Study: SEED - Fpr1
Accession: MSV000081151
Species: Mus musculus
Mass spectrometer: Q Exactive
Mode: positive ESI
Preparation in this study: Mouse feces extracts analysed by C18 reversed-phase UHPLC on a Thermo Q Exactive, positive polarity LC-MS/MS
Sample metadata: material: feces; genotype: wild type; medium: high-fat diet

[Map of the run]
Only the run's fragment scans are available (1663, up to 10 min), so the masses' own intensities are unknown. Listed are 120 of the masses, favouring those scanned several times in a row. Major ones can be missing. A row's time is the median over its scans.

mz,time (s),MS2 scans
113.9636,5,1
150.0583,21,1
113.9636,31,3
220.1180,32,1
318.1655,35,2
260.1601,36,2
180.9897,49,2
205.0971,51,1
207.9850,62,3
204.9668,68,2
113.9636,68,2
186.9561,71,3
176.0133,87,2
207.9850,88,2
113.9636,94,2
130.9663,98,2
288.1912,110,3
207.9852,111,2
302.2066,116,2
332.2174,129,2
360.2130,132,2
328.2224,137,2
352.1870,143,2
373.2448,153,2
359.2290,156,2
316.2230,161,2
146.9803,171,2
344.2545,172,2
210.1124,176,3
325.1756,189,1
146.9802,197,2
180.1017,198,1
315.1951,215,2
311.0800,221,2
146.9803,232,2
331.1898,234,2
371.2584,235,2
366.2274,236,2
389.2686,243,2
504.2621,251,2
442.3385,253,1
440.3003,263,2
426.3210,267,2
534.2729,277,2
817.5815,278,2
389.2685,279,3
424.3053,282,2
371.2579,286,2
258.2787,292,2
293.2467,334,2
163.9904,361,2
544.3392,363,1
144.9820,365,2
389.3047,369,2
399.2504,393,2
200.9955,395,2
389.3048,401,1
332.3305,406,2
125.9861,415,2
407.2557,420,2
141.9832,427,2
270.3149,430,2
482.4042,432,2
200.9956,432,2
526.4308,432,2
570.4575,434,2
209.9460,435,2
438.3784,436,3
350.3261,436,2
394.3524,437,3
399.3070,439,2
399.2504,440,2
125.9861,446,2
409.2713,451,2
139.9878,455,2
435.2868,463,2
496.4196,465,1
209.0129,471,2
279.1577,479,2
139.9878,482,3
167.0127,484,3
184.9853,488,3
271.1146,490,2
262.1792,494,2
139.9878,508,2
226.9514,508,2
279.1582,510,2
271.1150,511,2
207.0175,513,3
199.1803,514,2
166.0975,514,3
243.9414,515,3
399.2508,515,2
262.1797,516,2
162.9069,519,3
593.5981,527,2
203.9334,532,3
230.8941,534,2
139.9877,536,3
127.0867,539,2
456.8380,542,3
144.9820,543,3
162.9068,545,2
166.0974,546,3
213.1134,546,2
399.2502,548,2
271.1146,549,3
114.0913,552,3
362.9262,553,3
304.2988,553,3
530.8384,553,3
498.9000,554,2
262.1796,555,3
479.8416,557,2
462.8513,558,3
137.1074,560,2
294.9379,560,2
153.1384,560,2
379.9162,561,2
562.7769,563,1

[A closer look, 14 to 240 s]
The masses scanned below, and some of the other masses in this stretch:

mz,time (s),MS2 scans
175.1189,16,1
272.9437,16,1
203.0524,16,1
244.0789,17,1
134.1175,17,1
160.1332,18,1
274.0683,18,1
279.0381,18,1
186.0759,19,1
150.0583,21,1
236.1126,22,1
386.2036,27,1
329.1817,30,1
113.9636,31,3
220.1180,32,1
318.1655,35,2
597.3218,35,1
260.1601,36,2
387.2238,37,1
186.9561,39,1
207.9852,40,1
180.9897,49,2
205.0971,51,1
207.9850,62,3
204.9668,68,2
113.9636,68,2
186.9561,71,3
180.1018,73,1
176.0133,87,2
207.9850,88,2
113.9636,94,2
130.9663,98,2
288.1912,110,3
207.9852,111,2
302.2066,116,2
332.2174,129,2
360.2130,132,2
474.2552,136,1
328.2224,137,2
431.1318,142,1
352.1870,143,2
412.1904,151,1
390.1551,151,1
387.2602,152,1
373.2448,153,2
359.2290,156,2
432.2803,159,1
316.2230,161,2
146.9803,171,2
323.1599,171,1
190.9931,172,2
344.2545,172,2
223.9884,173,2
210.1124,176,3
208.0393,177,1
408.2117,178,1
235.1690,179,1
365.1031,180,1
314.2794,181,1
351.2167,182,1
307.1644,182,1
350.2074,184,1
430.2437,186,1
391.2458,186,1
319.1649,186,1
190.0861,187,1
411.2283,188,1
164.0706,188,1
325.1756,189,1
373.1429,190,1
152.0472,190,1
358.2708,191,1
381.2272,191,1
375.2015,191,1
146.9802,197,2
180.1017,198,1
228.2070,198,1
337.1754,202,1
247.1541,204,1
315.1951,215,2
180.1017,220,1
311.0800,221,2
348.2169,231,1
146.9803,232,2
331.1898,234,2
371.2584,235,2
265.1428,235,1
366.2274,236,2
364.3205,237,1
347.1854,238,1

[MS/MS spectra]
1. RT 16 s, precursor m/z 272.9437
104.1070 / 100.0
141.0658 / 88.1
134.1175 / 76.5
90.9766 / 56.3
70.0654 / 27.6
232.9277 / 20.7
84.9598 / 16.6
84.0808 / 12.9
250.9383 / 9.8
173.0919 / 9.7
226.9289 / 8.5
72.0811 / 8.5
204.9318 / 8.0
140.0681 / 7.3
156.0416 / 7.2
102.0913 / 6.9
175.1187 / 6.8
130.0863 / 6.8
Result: Reads as inorganic or metal-containing ion. This scan alone may not settle the call.

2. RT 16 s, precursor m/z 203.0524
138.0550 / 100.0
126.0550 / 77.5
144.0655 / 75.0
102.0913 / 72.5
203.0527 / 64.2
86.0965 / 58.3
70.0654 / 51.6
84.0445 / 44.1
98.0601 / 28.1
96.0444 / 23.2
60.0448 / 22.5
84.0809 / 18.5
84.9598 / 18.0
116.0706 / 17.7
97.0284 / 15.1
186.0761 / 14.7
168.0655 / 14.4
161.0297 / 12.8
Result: Low-mass fragments fit 138.0550 C7H8NO2+, 126.0550 C6H8NO2+, 98.0601 C5H8NO+, 96.0444 C5H6NO+, 84.0445 C4H6NO+. Commonly read as 84.0445 (glutamate or glutamine fragment), though other structures fit. Formula: undetermined. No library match.

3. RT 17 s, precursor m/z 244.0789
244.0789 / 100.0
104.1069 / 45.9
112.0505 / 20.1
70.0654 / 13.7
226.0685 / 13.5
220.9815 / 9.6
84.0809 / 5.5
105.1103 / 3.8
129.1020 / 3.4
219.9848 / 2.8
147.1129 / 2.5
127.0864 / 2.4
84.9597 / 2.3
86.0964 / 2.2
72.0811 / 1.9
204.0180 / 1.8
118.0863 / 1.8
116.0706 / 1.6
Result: Precursor loses H2O to 226.0685. C8H15NNaO6+; most likely C8H15NO6 as [M+Na]+. No structure assigned.

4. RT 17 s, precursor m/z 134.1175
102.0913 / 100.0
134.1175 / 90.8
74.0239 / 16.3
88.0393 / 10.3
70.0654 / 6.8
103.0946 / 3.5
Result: Precursor loses CH4O to 102.0913. Peaks explained: 102.0913 C5H12NO+, 70.0654 C4H8N+. Best ion formula, uncertain: C6H16NO2+.

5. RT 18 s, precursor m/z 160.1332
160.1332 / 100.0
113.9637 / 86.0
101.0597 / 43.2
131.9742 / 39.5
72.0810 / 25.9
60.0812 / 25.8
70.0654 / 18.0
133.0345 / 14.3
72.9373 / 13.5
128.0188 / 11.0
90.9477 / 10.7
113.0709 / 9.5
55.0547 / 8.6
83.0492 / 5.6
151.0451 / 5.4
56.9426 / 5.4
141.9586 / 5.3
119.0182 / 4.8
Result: Precursor loses C3H9N to 101.0597. Fragment formulas: 101.0597 C5H9O2+, 72.0810 C4H10N+, 60.0812 C3H10N+. Best ion formula, uncertain: C8H18NO2+.

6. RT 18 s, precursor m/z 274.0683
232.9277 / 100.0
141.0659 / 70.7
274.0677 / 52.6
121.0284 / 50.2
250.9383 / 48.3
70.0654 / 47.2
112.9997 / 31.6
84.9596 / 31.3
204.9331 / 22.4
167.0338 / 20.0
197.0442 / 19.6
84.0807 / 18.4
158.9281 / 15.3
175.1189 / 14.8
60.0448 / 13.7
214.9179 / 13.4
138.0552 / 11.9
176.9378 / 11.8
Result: Best ion formula, uncertain: C9H17KNO6+. This ion alone may not settle the call.

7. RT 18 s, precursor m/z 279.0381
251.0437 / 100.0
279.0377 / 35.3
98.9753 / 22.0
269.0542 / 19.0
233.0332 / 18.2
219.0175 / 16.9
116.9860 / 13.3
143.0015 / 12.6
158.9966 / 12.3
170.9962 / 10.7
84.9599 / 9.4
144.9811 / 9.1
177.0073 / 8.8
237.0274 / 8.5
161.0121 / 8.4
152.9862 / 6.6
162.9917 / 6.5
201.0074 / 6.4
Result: Likely calcium adduct ion: CaC8H15O8+.

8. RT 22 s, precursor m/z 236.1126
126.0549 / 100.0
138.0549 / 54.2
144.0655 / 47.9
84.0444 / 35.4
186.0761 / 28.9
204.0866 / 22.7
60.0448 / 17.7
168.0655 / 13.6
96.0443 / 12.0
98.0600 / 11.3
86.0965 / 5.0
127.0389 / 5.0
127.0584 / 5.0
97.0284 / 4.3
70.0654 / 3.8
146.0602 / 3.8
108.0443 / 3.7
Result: Precursor loses CH4O to 204.0866. Fragment formulas: 204.0866 C8H14NO5+, 186.0761 C8H12NO4+, 144.0655 C6H10NO3+, 138.0549 C7H8NO2+, 126.0549 C6H8NO2+, 84.0444 C4H6NO+. [M+H]+ of C9H17NO6; probably Methyl 2-acetamido-2-deoxy-glucopyranoside, COC1OC(CO)C(O)C(O)C1NC(C)=O or a near isomer.
Candidates for C9H17NO6 [M+H]+, with the chance of each:
  Methyl 2-acetamido-2-deoxy-glucopyranoside, COC1OC(CO)C(O)C(O)C1NC(C)=O 0.30
  COC1OC(CO)C(O)C(NC(C)=O)C1O 0.04
  COC1OC(C(O)CO)C(O)C1NC(C)=O 0.03
  something else 0.63

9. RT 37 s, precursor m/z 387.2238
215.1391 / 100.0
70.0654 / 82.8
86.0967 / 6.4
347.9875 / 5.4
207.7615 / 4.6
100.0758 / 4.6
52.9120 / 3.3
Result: Best ion formula, uncertain: C17H31N4O6+.
Candidates for C17H30N4O6 [M+H]+, with the chance of each:
  CC(NC(=O)C(N)C(C)O)C(=O)N1CCCC1C(=O)NC(C(=O)O)C(C)C (in silico) 0.11
  CC(N)C(=O)NC(C(=O)N1CCCC1C(=O)NC(C(=O)O)C(C)C)C(C)O (in silico) 0.05
  something else 0.84

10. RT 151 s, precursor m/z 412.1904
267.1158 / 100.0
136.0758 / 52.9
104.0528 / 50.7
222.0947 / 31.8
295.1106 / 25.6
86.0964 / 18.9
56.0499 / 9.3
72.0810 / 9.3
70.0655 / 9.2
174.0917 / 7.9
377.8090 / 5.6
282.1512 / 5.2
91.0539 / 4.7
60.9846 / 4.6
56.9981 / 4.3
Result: [M+H]+ of C19H29N3O5S; probably Met-Tyr-Val, CSCCC(N)C(=O)NC(Cc1ccc(O)cc1)C(=O)NC(C(=O)O)C(C)C or a near isomer.

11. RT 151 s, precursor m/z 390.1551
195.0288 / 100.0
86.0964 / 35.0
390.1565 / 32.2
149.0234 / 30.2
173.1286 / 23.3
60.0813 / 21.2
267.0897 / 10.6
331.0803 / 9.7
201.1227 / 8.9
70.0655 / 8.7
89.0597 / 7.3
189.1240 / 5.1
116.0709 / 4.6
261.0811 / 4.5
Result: Low-mass fragments fit 173.1286 C8H17N2O2+, 89.0597 C4H9O2+, 86.0964 C5H12N+, 70.0655 C4H8N+. Commonly read as 86.0964 (leucine or isoleucine immonium), though other structures fit. Formula: undetermined. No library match.

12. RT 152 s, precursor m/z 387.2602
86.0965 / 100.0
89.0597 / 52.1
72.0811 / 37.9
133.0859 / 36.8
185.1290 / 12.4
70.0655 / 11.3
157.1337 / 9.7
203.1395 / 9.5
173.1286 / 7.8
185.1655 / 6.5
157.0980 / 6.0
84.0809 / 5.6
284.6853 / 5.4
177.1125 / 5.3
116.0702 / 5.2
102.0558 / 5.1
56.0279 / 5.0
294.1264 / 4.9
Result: Best ion formula, uncertain: C18H35N4O5+. This spectrum alone may not be enough to confirm it.

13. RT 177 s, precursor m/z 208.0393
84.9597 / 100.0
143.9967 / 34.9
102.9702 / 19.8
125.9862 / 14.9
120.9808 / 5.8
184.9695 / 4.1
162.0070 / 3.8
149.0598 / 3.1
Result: Likely calcium adduct ion: CaC7H10N3O2+.

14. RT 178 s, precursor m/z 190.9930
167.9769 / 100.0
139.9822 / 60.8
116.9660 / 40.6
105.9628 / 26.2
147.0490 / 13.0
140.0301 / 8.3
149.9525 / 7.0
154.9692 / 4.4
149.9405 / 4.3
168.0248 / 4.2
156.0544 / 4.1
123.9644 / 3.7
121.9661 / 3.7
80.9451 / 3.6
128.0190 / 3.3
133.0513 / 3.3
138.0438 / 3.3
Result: Reads as inorganic or metal-containing ion.

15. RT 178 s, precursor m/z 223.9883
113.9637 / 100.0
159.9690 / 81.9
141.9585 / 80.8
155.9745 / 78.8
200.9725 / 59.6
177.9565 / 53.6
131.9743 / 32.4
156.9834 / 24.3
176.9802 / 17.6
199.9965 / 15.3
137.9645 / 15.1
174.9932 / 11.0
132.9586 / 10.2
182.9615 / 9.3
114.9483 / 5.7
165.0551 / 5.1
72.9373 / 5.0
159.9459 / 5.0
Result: Reads as inorganic or metal-containing ion.

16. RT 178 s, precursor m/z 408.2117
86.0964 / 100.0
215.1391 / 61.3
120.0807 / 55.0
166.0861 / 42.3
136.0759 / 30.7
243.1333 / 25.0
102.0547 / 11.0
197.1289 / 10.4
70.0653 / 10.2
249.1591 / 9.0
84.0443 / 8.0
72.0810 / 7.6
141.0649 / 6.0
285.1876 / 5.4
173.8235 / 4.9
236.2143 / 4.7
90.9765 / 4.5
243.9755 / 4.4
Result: Tentatively Glu-Ile-Phe, CCC(C)C(NC(=O)C(N)CCC(=O)O)C(=O)NC(Cc1ccccc1)C(=O)O or a related isomer (C20H29N3O6, [M+H]+).

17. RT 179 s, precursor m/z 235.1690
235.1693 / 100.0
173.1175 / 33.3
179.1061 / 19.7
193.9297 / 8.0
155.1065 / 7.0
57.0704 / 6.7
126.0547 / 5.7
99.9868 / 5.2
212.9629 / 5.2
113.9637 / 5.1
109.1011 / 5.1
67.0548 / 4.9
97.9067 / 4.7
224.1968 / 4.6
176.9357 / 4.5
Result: Precursor loses C4H8 to 179.1061. C15H23O2+; most likely C15H22O2 as [M+H]+. No structure assigned.

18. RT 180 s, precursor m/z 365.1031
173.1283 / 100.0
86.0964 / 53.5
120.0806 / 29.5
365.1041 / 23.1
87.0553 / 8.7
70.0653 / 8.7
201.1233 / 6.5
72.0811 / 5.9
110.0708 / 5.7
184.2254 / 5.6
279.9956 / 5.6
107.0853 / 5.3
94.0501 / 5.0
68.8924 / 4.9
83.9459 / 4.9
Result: Low-mass fragments fit 173.1283 C8H17N2O2+, 120.0806 C8H10N+, 87.0553 C3H7N2O+, 86.0964 C5H12N+, 70.0653 C4H8N+. Commonly read as 120.0806 (phenylalanine immonium), 86.0964 (leucine or isoleucine immonium), though other structures fit. Formula: undetermined. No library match.

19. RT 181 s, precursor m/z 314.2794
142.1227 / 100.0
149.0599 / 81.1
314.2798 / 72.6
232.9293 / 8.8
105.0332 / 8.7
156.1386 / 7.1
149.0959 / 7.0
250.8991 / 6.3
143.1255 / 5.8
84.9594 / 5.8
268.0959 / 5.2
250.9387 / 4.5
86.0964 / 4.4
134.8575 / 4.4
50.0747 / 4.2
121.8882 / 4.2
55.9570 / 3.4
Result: Low-mass fragments fit 156.1386 C9H18NO+, 142.1227 C8H16NO+. Tentative formulas, best first: C17H36N3O2+ 0.16. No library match.

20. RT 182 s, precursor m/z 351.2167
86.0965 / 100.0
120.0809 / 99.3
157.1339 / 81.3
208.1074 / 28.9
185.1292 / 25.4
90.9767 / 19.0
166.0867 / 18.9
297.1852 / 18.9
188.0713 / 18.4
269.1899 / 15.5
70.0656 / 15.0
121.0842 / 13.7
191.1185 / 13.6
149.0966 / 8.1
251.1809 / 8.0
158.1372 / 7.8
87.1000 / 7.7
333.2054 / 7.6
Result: Precursor loses 3 H2O to 297.1852. Low-mass fragments fit 157.1339 C8H17N2O+, 120.0809 C8H10N+, 86.0965 C5H12N+, 70.0656 C4H8N+. Commonly read as 120.0809 (phenylalanine immonium), 86.0965 (leucine or isoleucine immonium), though other structures fit. Formula: undetermined. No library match.

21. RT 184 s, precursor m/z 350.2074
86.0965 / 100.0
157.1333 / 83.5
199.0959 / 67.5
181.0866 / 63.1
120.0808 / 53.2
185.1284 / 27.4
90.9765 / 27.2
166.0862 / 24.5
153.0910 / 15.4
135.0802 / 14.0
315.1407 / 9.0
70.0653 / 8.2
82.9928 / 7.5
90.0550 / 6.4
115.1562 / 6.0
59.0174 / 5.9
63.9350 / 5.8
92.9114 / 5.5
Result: Fragments: 199.0959 C10H15O4+, 157.1333 C8H17N2O+, 86.0965 C5H12N+. Tentatively Ala-Leu-Phe, CC(C)CC(NC(=O)C(C)N)C(=O)NC(Cc1ccccc1)C(=O)O or a related isomer (C18H27N3O4, [M+H]+).
Candidates for C18H27N3O4 [M+H]+, with the chance of each:
  Ala-Leu-Phe, CC(C)CC(NC(=O)C(C)N)C(=O)NC(Cc1ccccc1)C(=O)O 0.07
  Ala-Ile-Phe, CCC(C)C(NC(=O)C(C)N)C(=O)NC(Cc1ccccc1)C(=O)O 0.04
  something else 0.89

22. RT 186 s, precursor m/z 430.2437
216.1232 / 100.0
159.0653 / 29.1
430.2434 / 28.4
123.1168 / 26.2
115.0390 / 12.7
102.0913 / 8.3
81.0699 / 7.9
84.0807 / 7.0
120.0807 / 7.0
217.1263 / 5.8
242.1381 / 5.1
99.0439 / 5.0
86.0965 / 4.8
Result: Fragment formulas: 216.1232 C10H18NO4+, 159.0653 C7H11O4+, 123.1168 C9H15+. [M+H]+ of C21H35NO8, probably COC(=O)CCC(=O)OCCN1C(C)(C)CC(OC(=O)CCC(=O)OC)CC1(C)C.
Candidates for C21H35NO8 [M+H]+, with the chance of each:
  COC(=O)CCC(=O)OCCN1C(C)(C)CC(OC(=O)CCC(=O)OC)CC1(C)C 0.78
  something else 0.22

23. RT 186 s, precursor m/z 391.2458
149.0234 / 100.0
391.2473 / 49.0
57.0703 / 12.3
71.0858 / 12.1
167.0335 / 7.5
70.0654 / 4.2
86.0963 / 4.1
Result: Low-mass fragments fit 71.0858 C5H11+, 57.0703 C4H9+. Formula: undetermined. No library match.

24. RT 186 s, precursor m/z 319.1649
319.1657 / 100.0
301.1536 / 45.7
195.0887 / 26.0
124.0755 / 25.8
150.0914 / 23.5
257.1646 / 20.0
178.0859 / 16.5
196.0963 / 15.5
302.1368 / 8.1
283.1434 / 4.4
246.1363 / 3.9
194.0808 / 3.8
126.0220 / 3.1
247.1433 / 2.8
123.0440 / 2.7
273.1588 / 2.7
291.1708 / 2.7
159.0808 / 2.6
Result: Precursor loses H2O to 301.1536. The ion is C17H23N2O4+.

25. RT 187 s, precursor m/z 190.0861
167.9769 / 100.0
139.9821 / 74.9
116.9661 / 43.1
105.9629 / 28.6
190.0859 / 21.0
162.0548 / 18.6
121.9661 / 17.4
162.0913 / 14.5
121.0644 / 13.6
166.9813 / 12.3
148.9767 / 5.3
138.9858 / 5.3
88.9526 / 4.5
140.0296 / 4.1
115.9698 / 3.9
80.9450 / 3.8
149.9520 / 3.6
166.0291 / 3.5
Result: Precursor loses CO to 162.0913, C2H4 to 162.0548. Best ion formula, uncertain: C11H12NO2+. This scan alone may not settle the call. Some main peaks are unassigned, so the spectrum may be mixed.

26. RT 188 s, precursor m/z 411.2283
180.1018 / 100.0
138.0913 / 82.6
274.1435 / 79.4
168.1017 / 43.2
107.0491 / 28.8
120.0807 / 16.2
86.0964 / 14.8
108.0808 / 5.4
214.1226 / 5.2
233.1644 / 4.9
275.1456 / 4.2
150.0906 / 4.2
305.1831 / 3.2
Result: C24H31N2O4+; most likely C24H30N2O4 as [M+H]+. No structure assigned.

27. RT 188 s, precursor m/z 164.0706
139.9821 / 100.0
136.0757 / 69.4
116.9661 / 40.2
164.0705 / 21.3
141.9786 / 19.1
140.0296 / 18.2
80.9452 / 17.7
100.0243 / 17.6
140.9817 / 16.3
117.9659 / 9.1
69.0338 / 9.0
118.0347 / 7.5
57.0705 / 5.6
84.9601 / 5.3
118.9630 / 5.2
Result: Precursor loses CO to 136.0757. The ion is C9H10NO2+. This ion alone may not settle the call. Some main peaks are unassigned, so the spectrum may be mixed.

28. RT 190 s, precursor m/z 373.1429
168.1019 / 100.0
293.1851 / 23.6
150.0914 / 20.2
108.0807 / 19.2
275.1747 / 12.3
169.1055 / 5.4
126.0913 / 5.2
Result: Low-mass fragments fit 168.1019 C9H14NO2+, 150.0914 C9H12NO+, 126.0913 C7H12NO+, 108.0807 C7H10N+. Tentative formulas, best first: C16H25N2O6S+ 0.36. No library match.

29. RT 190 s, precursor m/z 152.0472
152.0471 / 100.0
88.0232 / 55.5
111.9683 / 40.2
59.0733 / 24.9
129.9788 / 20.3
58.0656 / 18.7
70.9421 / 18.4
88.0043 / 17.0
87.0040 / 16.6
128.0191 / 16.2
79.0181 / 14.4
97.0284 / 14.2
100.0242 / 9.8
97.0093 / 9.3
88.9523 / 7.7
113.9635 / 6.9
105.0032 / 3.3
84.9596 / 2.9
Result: The ion is C6H11KNO+. This ion alone may not settle the call. Some main peaks are unassigned, so the spectrum may be mixed.

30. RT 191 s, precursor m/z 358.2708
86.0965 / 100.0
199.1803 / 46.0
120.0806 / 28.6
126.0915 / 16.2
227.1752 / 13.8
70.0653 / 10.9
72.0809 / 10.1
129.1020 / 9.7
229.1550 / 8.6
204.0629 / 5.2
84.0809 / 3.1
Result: C18H36N3O4+; most likely C18H35N3O4 as [M+H]+. No structure assigned.
Candidates for C18H35N3O4 [M+H]+, with the chance of each:
  Leu-leu-leu, CC(C)CC(N)C(=O)NC(CC(C)C)C(=O)NC(CC(C)C)C(=O)O 0.15
  Ile-Ile-Ile, CCC(C)C(N)C(=O)NC(C(=O)NC(C(=O)O)C(C)CC)C(C)CC 0.04
  something else 0.81

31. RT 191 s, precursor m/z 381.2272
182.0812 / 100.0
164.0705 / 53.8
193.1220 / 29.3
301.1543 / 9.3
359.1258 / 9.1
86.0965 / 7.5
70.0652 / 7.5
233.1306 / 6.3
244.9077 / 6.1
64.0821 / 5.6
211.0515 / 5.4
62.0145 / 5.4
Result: Low-mass fragments fit 86.0965 C5H12N+, 70.0652 C4H8N+. Formula: undetermined. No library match.

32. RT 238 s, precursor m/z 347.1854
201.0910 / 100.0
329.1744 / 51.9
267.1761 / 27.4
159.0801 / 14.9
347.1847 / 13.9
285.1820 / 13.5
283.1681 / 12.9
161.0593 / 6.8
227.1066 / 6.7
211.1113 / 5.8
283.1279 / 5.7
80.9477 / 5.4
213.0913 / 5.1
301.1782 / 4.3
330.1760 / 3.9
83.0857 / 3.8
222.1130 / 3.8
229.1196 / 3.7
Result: Precursor loses H2O to 329.1744. Tentatively CC(O)(CO)c1ccc2c(c1)C(=O)CC1C(C)(C(=O)O)CCCC21C or a related isomer (C20H26O5, [M+H]+).
Candidates for C20H26O5 [M+H]+, with the chance of each:
  CC(O)(CO)c1ccc2c(c1)C(=O)CC1C(C)(C(=O)O)CCCC21C 0.26
  something else 0.74

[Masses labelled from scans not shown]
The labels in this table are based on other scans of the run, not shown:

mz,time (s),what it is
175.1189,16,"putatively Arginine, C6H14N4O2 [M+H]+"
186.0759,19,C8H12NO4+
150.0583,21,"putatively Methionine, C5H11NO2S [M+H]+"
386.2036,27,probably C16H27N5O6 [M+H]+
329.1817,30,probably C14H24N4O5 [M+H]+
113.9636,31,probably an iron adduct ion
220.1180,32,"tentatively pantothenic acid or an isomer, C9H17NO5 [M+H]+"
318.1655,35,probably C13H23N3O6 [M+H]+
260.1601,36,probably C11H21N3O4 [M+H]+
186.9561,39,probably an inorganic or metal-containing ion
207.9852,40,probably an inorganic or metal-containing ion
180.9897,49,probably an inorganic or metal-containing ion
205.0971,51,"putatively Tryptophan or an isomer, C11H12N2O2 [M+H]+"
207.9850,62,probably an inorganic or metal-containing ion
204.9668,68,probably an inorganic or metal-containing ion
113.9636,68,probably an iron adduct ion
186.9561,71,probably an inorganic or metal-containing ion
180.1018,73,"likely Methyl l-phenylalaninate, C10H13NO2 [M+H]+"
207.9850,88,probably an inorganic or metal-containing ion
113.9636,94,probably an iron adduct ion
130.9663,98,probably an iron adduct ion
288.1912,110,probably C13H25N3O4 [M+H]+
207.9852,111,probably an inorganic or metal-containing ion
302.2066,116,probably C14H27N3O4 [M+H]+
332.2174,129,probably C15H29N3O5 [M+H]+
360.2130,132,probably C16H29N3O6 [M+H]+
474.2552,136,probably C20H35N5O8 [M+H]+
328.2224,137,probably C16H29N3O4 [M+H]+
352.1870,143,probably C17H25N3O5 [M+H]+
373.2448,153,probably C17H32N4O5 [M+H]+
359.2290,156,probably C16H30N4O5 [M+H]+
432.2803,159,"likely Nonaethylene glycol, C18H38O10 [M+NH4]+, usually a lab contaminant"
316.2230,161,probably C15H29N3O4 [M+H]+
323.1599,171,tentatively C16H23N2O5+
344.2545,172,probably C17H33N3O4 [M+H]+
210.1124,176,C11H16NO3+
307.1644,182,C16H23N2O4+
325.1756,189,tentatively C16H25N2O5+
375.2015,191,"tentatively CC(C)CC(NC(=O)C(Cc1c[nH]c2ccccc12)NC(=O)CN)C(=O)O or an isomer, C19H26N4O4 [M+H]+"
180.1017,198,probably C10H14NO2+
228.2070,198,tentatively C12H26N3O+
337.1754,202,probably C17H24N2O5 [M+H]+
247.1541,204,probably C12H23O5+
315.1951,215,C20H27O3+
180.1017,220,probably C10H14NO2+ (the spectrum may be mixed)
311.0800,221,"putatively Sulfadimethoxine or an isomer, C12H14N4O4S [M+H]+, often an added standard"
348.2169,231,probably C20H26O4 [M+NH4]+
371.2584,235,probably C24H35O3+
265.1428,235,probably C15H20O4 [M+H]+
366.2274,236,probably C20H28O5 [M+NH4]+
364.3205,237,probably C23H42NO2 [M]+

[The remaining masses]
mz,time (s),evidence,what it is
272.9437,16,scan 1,probably an inorganic or metal-containing ion
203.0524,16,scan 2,unassigned
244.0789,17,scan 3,probably C8H15NO6 [M+Na]+
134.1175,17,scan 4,tentatively C6H16NO2+
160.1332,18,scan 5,tentatively C8H18NO2+
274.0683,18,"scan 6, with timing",probably [M+K]+ of the molecule that gives 236.1126 (likely Methyl 2-acetamido-2-deoxy-glucopyranoside or an isomer)
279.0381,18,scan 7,probably a calcium adduct ion
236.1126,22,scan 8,"likely Methyl 2-acetamido-2-deoxy-glucopyranoside or an isomer, C9H17NO6 [M+H]+"
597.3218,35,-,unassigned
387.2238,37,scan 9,tentatively C17H31N4O6+
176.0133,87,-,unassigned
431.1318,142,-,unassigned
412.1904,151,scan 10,"likely Met-Tyr-Val or an isomer, C19H29N3O5S [M+H]+"
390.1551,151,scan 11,unassigned
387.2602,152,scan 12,tentatively C18H35N4O5+
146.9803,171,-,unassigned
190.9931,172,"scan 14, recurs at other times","probably an inorganic or metal-containing ion (perhaps background, or a peak's tail)"
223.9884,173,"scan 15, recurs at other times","probably an inorganic or metal-containing ion (perhaps background, or a peak's tail)"
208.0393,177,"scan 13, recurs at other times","probably a calcium adduct ion (perhaps background, or a peak's tail)"
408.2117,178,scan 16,"tentatively Glu-Ile-Phe or an isomer, C20H29N3O6 [M+H]+"
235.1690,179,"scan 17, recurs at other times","probably C15H22O2 [M+H]+ (perhaps background, or a peak's tail)"
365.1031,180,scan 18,unassigned
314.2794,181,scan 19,unassigned
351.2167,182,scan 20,unassigned
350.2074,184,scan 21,"tentatively Ala-Leu-Phe or an isomer, C18H27N3O4 [M+H]+"
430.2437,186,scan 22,"likely COC(=O)CCC(=O)OCCN1C(C)(C)CC(OC(=O)CCC(=O)OC)CC1(C)C, C21H35NO8 [M+H]+, usually a lab contaminant"
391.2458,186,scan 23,unassigned
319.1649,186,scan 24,C17H23N2O4+
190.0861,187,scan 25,tentatively C11H12NO2+ (the spectrum may be mixed)
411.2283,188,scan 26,probably C24H30N2O4 [M+H]+
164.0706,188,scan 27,probably C9H10NO2+ (the spectrum may be mixed)
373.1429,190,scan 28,unassigned
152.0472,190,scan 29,probably C6H11KNO+ (the spectrum may be mixed)
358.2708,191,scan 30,probably C18H35N3O4 [M+H]+
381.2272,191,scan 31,unassigned
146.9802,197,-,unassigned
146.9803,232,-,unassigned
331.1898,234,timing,probably [M+H-H2O]+ of the molecule that gives 366.2274 (C20H28O5)
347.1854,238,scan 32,"tentatively CC(O)(CO)c1ccc2c(c1)C(=O)CC1C(C)(C(=O)O)CCCC21C or an isomer, C20H26O5 [M+H]+"

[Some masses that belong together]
- At 22 s, 2 masses probably come from one molecule, likely Methyl 2-acetamido-2-deoxy-glucopyranoside or an isomer (C9H17NO6): 236.1126 [M+H]+ and 274.0683 [M+K]+.
- At 236 s, 2 masses probably come from one molecule, C20H28O5: 366.2274 [M+NH4]+ and 331.1898 [M+H-H2O]+.